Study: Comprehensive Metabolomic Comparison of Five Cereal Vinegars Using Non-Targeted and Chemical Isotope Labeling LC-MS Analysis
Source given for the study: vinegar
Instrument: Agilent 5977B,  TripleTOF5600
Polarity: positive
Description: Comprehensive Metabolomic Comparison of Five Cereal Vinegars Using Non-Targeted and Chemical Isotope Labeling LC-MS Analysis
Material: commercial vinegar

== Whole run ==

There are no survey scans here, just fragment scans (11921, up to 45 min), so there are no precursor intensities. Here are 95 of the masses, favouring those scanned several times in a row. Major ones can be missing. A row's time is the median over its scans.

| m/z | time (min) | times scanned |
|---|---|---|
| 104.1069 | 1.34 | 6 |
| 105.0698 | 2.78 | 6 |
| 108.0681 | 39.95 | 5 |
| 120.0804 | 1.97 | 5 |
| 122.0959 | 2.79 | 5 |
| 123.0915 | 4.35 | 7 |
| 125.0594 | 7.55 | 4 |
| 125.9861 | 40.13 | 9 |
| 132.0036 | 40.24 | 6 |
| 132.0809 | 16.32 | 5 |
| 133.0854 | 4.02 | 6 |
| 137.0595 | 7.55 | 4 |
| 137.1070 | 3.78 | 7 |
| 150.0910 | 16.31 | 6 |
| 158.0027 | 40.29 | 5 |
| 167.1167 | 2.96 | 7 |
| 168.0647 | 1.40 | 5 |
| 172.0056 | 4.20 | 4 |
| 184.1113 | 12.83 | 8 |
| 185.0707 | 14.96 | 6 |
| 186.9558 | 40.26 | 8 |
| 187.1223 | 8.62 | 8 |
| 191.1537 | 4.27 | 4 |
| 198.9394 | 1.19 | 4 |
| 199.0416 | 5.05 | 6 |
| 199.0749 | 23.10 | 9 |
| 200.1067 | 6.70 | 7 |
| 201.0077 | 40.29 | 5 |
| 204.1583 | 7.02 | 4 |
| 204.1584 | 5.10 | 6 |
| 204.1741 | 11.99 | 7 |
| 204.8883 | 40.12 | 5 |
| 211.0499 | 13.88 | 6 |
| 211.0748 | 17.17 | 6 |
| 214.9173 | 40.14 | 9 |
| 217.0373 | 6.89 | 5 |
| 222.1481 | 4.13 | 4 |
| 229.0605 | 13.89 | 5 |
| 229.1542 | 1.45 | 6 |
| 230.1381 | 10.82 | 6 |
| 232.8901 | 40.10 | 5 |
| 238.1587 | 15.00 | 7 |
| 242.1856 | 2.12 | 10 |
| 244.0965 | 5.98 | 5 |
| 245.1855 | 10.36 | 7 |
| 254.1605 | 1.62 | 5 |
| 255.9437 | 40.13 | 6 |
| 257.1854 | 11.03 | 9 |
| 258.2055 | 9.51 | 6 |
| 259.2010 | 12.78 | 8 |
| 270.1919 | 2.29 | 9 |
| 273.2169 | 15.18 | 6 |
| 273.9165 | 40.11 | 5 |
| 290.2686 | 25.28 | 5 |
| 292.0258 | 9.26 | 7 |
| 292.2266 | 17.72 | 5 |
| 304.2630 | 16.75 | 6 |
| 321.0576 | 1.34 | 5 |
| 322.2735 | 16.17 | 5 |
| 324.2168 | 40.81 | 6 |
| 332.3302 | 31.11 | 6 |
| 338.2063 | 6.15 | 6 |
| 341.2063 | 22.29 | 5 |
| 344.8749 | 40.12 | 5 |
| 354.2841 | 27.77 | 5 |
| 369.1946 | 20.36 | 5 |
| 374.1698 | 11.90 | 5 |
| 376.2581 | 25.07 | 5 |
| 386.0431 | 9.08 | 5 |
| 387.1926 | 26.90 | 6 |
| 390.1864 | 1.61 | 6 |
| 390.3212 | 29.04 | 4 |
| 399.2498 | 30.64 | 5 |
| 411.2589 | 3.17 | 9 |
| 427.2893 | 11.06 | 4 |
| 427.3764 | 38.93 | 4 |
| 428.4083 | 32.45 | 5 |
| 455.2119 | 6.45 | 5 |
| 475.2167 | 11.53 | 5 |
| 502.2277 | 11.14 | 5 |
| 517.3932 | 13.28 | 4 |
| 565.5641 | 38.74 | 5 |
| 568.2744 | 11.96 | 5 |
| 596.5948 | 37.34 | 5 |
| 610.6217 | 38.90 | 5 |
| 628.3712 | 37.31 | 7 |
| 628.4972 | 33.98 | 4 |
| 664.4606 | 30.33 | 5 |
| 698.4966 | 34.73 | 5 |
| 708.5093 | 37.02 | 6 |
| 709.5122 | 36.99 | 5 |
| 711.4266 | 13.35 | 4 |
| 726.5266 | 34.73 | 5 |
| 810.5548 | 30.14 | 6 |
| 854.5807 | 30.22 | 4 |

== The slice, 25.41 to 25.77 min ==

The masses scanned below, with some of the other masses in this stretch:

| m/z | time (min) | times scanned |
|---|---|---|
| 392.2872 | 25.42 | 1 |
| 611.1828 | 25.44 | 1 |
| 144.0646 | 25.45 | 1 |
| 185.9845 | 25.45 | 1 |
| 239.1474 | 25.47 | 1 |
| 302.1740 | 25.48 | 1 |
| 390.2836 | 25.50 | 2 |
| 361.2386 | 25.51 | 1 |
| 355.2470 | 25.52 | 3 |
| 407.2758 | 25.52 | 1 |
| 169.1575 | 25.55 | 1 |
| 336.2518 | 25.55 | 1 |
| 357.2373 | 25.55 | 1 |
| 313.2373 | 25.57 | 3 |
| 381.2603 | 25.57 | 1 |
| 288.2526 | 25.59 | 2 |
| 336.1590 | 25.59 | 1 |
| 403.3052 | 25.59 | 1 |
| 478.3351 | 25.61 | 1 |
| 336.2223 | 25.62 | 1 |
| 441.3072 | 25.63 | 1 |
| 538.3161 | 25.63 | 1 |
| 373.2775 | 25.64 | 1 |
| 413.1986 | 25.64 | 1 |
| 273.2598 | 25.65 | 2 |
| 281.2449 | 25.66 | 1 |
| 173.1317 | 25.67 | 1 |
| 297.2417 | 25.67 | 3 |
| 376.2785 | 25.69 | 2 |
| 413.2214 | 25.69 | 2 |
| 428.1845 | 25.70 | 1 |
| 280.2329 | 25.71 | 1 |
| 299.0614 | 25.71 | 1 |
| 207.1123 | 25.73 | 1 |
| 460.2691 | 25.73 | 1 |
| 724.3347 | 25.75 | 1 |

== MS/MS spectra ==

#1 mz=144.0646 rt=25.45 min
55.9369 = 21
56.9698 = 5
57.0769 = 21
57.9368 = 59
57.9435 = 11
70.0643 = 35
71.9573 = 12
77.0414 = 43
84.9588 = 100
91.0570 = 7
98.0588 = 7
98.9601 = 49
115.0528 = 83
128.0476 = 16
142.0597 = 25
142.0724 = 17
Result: Precursor loses C2H2O3 to 70.0643. By mass alone: 70.0643 C4H8N+. Often a marker: 70.0643 (proline immonium); isomers are possible.

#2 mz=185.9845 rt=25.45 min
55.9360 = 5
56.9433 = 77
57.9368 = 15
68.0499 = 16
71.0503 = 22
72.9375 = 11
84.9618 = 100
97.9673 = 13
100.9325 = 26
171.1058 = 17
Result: Reads as inorganic or metal-containing ion. Confidence 0.80.

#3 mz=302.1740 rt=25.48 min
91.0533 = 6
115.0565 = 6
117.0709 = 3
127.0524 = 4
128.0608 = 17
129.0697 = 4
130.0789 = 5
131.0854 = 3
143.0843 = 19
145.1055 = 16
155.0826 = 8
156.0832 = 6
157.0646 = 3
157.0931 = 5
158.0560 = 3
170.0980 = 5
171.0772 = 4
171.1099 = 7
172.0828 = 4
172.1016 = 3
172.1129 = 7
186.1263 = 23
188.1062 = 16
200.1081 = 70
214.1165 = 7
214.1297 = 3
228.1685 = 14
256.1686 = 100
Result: Precursor loses CH2O2 to 256.1686. Tentative formulas, best first: C18H24NO3+ 0.93. Top candidate: [M+H]+ of C18H23NO3. Assuming C18H24NO3+: assigned ions: 256.1686 C17H22NO+, 200.1081 C13H14NO+, 188.1062 C12H14NO+, 172.1129 C12H14N+, 129.0697 C10H9+, 91.0533 C7H7+.

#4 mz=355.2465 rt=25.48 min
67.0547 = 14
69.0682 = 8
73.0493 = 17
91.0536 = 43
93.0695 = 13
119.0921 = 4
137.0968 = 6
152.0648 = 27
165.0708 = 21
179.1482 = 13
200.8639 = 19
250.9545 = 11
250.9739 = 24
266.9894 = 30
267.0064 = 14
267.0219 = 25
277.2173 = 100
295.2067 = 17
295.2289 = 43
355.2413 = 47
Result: Tentative composition C20H35O5+. Confidence 0.72.
Peak formulas, by exact mass: 295.2289 = C18H31O3+ | 277.2173 = C18H29O2+ | 165.0708 = C13H9+ | 137.0968 = C9H13O+ | 93.0695 = C7H9+ | 91.0536 = C7H7+ | 67.0547 = C5H7+

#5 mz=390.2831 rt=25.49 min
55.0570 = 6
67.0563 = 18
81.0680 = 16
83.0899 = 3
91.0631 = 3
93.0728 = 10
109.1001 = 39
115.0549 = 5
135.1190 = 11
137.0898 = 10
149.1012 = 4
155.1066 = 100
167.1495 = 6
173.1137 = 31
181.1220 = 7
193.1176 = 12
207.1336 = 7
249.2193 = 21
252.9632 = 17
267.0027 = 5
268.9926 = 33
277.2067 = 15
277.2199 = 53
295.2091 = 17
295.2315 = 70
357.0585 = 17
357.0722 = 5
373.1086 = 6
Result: Ion formula C20H40NO6+; adduct and structure open. This scan alone may not settle the call. Some main peaks are unassigned, so the spectrum may be mixed.

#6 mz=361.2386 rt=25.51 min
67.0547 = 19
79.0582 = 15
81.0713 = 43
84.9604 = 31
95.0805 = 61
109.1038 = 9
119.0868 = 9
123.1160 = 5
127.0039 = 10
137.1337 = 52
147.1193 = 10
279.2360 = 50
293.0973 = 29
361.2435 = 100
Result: By mass alone: 137.1337 C10H17+, 119.0868 C9H11+, 67.0547 C5H7+.

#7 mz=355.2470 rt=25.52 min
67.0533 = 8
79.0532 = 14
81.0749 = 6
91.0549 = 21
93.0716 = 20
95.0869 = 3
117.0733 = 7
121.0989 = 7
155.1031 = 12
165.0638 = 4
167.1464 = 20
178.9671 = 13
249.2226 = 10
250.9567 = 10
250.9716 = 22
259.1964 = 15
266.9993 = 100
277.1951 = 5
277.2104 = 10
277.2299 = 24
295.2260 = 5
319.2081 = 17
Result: Tentative composition C20H35O5+. This scan alone may not settle the call. Some main peaks are unassigned, so the spectrum may be mixed.

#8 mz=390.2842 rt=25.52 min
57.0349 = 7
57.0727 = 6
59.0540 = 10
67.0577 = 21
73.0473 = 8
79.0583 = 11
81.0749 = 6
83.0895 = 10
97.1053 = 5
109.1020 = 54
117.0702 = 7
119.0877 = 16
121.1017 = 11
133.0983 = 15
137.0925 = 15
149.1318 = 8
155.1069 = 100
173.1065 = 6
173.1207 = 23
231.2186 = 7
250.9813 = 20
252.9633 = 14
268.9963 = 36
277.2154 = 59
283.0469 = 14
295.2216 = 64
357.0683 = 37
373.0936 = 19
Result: Ion formula C20H40NO6+; adduct and structure open. Some main peaks are unassigned, so the spectrum may be mixed.

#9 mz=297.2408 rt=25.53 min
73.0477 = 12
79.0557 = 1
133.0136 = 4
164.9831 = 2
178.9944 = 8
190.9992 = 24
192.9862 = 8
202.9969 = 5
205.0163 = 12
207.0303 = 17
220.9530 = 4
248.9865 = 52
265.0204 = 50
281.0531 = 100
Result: Reads as siloxane background ion. Confidence 0.95.

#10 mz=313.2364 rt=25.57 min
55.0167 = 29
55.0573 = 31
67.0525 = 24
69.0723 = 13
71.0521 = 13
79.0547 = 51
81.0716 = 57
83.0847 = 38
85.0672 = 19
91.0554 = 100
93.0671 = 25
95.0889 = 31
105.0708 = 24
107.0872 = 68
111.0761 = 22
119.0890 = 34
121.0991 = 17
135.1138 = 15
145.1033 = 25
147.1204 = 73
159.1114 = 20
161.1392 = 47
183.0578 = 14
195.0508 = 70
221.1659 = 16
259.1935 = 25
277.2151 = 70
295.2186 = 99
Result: Likely formula C18H32O4 ([M+H]+, ion C18H33O4+). Some main peaks are unassigned, so the spectrum may be mixed.

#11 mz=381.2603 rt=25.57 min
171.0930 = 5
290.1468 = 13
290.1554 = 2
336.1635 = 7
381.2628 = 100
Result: Tentative composition C20H38NaO5+. Another ion of the same compound would help confirm this.

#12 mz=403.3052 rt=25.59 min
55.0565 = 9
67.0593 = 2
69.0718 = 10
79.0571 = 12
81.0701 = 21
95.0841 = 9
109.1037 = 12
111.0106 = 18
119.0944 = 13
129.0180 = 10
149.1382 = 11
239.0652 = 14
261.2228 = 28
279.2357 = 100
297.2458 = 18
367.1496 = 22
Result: Tentative composition C22H43O6+. Some main peaks are unassigned, so the spectrum may be mixed.

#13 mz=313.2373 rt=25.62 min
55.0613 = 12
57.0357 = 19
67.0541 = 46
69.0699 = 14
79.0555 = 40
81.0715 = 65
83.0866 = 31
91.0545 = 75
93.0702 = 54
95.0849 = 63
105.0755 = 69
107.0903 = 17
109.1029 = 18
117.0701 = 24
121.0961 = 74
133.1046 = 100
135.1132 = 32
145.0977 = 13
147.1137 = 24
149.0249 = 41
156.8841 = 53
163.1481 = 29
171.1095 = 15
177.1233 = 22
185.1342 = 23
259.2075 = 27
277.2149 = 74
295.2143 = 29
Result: Ion formula C18H33O4+; adduct and structure open. Some main peaks are unassigned, so the spectrum may be mixed.

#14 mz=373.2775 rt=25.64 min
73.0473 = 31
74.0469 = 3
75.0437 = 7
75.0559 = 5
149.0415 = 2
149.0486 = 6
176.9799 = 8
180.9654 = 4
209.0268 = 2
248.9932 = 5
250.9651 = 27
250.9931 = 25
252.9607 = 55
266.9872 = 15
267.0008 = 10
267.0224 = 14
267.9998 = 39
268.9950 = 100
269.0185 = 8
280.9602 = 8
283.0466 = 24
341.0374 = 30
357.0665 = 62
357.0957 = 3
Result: By mass alone: 75.0559 C2H7N2O+, 75.0437 C3H7O2+.

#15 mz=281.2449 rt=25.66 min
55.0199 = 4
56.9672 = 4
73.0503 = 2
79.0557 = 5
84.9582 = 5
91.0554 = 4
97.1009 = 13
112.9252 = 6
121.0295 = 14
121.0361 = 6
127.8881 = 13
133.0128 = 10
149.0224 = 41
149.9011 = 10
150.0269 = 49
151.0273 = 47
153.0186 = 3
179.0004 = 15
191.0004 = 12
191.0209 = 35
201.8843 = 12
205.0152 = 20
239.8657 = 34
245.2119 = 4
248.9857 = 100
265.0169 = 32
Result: Tentative composition C18H33O2+. This spectrum alone may not be enough to confirm it. Some main peaks are unassigned, so the spectrum may be mixed.

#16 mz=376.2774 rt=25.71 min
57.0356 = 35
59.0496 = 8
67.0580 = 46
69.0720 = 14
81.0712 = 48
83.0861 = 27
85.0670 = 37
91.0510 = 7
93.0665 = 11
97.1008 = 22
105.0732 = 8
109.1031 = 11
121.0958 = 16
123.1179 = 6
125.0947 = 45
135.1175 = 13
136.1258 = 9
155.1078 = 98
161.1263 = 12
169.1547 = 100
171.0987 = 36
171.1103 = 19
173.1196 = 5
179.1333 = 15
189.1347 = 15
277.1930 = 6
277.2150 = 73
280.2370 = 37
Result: By mass alone: 155.1078 C9H15O2+, 135.1175 C10H15+, 123.1179 C9H15+, 97.1008 C7H13+, 83.0861 C6H11+, 59.0496 C3H7O+.

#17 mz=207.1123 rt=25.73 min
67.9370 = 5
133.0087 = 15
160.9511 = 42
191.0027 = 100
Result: Tentative composition C11H15N2O2+. Some main peaks are unassigned, so the spectrum may be mixed.

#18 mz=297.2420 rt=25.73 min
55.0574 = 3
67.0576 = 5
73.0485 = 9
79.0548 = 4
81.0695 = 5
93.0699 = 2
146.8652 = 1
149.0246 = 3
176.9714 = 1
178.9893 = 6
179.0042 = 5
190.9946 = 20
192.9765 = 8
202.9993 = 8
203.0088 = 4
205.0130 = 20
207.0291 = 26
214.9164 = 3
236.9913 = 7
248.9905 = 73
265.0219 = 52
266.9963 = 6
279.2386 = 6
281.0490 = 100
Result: Reads as siloxane background ion. Confidence 0.95.

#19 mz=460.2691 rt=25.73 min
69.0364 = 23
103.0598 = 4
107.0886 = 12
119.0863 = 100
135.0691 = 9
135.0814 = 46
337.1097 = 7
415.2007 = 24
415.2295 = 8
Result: By mass alone: 135.0814 C9H11O+, 119.0863 C9H11+. Tentative formulas, best first: C26H38NO6+ 0.18. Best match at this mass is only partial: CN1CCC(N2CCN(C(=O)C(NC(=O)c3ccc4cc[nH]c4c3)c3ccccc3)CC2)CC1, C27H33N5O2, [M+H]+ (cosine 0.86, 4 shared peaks).

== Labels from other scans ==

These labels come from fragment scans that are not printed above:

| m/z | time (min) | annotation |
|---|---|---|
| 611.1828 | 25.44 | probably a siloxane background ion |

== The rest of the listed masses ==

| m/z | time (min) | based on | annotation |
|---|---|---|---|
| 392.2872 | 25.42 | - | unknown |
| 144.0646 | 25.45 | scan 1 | unknown |
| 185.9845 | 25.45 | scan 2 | probably an inorganic or metal-containing ion |
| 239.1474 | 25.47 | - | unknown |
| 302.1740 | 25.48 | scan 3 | unknown |
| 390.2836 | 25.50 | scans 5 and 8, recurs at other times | probably C20H40NO6+ (the spectrum may be mixed) (perhaps background, or a peak's tail) |
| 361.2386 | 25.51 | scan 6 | unknown |
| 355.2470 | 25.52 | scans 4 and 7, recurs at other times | tentatively C20H35O5+ (perhaps background, or a peak's tail) |
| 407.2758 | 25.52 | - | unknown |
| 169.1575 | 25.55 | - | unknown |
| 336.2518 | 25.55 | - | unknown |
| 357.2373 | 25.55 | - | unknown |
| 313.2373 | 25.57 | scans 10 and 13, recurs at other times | probably C18H32O4 [M+H]+ (the spectrum may be mixed) (perhaps background, or a peak's tail) |
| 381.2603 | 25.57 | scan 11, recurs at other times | tentatively C20H38NaO5+ (perhaps background, or a peak's tail) |
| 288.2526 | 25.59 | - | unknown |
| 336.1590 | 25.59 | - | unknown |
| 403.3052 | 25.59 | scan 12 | tentatively C22H43O6+ (the spectrum may be mixed) |
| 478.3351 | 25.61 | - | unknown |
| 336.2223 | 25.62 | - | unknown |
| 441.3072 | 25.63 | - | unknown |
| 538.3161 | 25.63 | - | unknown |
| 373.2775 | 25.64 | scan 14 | unknown |
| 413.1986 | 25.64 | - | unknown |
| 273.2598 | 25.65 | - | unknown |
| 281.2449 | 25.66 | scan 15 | tentatively C18H33O2+ (the spectrum may be mixed) |
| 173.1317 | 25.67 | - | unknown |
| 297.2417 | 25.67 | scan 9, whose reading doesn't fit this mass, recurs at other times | unknown (perhaps background, or a peak's tail) |
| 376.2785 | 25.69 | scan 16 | unknown |
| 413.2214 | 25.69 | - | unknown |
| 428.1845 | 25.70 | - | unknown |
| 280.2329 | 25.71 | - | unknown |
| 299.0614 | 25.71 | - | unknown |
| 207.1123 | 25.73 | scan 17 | tentatively C11H15N2O2+ (the spectrum may be mixed) |
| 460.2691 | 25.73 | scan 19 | unknown |
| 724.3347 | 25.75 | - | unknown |